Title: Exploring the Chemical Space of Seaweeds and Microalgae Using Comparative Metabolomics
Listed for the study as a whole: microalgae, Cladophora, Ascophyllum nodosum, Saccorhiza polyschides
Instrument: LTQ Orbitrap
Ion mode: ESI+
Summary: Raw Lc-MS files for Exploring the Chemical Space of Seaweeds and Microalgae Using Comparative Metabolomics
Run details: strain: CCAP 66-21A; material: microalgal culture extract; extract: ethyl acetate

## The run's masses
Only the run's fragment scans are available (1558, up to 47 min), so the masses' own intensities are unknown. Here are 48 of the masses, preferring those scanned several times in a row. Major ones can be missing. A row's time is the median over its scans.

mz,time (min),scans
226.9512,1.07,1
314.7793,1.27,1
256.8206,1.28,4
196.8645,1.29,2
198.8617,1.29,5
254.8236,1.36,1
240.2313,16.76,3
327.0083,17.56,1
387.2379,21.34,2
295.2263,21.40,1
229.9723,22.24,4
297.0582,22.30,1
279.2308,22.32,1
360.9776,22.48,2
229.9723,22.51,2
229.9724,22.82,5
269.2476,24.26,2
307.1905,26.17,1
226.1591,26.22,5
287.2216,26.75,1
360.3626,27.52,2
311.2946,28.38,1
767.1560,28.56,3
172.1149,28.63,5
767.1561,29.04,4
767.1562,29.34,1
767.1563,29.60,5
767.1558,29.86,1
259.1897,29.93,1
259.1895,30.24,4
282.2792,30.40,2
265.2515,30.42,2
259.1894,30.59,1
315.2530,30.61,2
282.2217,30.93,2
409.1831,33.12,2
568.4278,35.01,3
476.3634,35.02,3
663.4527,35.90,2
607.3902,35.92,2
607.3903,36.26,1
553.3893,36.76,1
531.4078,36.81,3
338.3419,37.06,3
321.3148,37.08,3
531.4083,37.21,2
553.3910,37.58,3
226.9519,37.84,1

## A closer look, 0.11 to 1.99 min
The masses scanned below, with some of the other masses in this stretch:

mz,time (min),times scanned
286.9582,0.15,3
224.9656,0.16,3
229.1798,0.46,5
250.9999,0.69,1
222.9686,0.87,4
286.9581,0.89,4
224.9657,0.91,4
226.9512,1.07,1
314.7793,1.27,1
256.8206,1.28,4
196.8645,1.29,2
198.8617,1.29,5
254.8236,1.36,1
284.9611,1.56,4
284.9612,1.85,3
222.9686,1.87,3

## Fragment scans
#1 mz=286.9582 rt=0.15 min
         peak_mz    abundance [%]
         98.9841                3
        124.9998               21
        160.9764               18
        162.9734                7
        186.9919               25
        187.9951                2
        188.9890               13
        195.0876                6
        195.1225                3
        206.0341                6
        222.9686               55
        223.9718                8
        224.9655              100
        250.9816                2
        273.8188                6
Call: The ion is C6H13Cl3O4P+. What was isolated is the M+2 isotope of that ion.

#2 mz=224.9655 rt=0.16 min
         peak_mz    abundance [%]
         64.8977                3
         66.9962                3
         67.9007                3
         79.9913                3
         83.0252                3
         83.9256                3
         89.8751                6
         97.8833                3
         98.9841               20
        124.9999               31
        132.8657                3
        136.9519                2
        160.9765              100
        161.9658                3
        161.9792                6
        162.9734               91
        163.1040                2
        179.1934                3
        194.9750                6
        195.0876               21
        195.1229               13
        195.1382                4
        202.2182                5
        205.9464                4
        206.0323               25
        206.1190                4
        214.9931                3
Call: Likely iron adduct ion: FeC6H7N3OS+.

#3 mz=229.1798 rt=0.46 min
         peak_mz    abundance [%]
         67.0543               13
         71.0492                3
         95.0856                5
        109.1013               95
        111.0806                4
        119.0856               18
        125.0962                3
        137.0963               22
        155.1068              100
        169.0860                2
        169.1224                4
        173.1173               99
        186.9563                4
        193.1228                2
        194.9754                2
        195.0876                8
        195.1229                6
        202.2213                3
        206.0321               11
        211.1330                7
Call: C13H25O3+; most likely C13H24O3 as [M+H]+. No structure assigned.
Peak formulas, by exact mass: 67.0543 = C5H7+ (loss of C8H18O3); 95.0856 = C7H11+ (loss of C6H14O3); 109.1013 = C8H13+ (loss of C5H12O3); 111.0806 = C7H11O+ (loss of C6H14O2); 119.0856 = C9H11+; 155.1068 = C9H15O2+ (loss of C4H10O); 169.1224 = C10H17O2+ (loss of C3H8O); 173.1173 = C9H17O3+ (loss of C4H8)

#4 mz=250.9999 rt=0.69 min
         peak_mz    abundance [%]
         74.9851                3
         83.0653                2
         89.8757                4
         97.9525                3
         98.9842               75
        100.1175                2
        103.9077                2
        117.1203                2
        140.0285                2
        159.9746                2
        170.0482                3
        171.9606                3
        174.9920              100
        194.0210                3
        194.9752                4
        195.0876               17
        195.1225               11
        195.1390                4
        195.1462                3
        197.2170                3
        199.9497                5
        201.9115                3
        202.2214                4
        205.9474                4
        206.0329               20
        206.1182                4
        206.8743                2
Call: Ion formula probably C6H14Cl2O4P+.
Possible structures for C6H13Cl2O4P [M+H]+ (probability): Bis-(1-chloro-2-propyl) phosphate, CC(CCl)OP(=O)(O)OC(C)CCl (33%); not listed (67%)

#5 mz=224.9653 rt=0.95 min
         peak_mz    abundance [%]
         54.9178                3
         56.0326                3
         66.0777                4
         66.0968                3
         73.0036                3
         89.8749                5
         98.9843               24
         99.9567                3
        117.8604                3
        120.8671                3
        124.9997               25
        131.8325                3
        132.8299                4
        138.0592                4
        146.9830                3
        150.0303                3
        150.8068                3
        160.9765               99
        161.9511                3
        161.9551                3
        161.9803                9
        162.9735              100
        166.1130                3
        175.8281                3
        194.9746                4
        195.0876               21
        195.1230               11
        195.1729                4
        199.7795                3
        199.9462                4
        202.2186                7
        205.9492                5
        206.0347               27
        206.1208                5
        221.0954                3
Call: Likely iron adduct ion: FeC6H7N3OS+.

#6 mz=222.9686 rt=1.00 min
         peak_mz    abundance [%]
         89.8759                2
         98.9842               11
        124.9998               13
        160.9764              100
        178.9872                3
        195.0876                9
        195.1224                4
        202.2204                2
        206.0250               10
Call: The ion is C4H10Cl2O4P+. May be an in-source fragment.

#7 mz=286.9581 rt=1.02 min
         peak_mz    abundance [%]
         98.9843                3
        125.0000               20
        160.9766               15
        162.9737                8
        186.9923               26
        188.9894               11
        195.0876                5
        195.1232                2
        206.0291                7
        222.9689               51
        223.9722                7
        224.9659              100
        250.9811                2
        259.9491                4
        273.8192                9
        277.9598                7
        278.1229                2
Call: Ion formula probably C6H13Cl3O4P+. What was isolated is the M+2 isotope of that ion.

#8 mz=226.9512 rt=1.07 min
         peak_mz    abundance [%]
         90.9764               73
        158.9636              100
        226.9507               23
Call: Likely salt cluster ion.

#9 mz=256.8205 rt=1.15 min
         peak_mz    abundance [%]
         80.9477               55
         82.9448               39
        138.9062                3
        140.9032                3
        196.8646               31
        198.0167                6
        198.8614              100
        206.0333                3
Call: Likely inorganic or metal-containing ion.

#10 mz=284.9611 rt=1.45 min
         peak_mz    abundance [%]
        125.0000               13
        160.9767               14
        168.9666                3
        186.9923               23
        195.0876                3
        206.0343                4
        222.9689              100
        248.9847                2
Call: C6H12Cl3O4P, seen as [M+H]+. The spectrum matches Tris(2-chloroethyl) phosphate, O=P(OCCCl)(OCCCl)OCCCl (MSI level 2). Belongs to Organic acids and derivatives / Organic phosphoric acids and derivatives.
Peak formulas, by exact mass: 248.9847 = C6H12Cl2O4P+ (loss of HCl)

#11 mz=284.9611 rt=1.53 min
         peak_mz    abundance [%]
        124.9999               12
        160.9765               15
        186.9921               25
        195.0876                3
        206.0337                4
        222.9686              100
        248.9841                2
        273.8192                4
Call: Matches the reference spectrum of Tris(2-chloroethyl) phosphate. Formula C6H12Cl3O4P, ion [M+H]+, structure O=P(OCCCl)(OCCCl)OCCCl.
Peak formulas, by exact mass: 248.9841 = C6H12Cl2O4P+ (loss of HCl)

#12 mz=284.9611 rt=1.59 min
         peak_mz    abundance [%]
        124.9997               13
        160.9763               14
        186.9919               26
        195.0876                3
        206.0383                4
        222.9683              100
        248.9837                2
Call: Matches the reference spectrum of Tris(2-chloroethyl) phosphate. Formula C6H12Cl3O4P, ion [M+H]+, structure O=P(OCCCl)(OCCCl)OCCCl. Class: Organic acids and derivatives / Organic phosphoric acids and derivatives.
Peak formulas, by exact mass: 248.9837 = C6H12Cl2O4P+ (loss of HCl)

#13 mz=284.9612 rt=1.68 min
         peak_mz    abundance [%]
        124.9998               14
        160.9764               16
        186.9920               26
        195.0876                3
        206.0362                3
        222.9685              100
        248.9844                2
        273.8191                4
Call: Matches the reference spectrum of Tris(2-chloroethyl) phosphate. Formula C6H12Cl3O4P, ion [M+H]+, structure ClCCOP(=O)(OCCCl)OCCCl. Belongs to Organic acids and derivatives > Organic phosphoric acids and derivatives.
Peak formulas, by exact mass: 248.9844 = C6H12Cl2O4P+ (loss of HCl)

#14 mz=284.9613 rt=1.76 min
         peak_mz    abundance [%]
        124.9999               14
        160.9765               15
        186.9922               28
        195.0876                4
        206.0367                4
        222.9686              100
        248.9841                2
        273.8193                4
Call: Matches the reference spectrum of Tris(2-chloroethyl) phosphate. Formula C6H12Cl3O4P, ion [M+H]+, structure O=P(OCCCl)(OCCCl)OCCCl. Class: Organic phosphoric acids and derivatives.
Peak formulas, by exact mass: 248.9841 = C6H12Cl2O4P+ (loss of HCl)

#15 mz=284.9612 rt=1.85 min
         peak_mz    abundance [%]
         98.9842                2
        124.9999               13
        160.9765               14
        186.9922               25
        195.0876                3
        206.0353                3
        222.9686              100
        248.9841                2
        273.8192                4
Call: Putatively Tris(2-chloroethyl) phosphate (C6H12Cl3O4P, [M+H]+): O=P(OCCCl)(OCCCl)OCCCl.
Peak formulas, by exact mass: 248.9841 = C6H12Cl2O4P+ (loss of HCl)

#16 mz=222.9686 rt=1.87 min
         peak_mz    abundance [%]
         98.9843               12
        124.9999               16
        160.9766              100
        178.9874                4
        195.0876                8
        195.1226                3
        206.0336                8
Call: The ion is C4H10Cl2O4P+. May be an in-source fragment.

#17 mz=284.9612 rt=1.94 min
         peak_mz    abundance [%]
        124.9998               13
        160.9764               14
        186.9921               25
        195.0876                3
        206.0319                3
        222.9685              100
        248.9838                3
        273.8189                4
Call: Level 2: Tris(2-chloroethyl) phosphate | C6H12Cl3O4P | [M+H]+ | O=P(OCCCl)(OCCCl)OCCCl.
Peak formulas, by exact mass: 248.9838 = C6H12Cl2O4P+ (loss of HCl)

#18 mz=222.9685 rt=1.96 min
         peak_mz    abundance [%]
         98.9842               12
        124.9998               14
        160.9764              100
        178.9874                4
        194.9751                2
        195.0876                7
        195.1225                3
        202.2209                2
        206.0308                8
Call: The ion is C4H10Cl2O4P+. May be an in-source fragment.

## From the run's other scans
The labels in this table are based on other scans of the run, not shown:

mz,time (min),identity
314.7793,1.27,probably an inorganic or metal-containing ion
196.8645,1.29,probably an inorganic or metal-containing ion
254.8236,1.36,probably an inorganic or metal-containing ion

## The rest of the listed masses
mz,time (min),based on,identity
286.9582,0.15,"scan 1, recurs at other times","perhaps an isotope peak of C6H13Cl3O4P+ (perhaps background, or a peak's tail)"
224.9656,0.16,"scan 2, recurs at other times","probably an iron adduct ion (perhaps background, or a peak's tail)"
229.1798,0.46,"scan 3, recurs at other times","probably C13H24O3 [M+H]+ (perhaps background, or a peak's tail)"
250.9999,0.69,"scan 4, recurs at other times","tentatively C6H14Cl2O4P+ (perhaps background, or a peak's tail)"
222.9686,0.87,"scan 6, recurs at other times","probably C4H10Cl2O4P+ (perhaps background, or a peak's tail)"
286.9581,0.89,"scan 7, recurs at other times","perhaps an isotope peak of C6H13Cl3O4P+ (perhaps background, or a peak's tail)"
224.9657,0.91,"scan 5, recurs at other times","probably an iron adduct ion (perhaps background, or a peak's tail)"
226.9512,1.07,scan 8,probably a salt cluster ion
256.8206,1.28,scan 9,probably an inorganic or metal-containing ion
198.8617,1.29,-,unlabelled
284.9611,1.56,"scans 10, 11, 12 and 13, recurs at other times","putatively Tris(2-chloroethyl) phosphate, C6H12Cl3O4P [M+H]+, usually a lab contaminant (perhaps background, or a peak's tail)"
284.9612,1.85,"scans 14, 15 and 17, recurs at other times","putatively Tris(2-chloroethyl) phosphate, C6H12Cl3O4P [M+H]+, usually a lab contaminant (perhaps background, or a peak's tail)"
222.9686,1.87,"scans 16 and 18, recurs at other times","probably C4H10Cl2O4P+ (perhaps background, or a peak's tail)"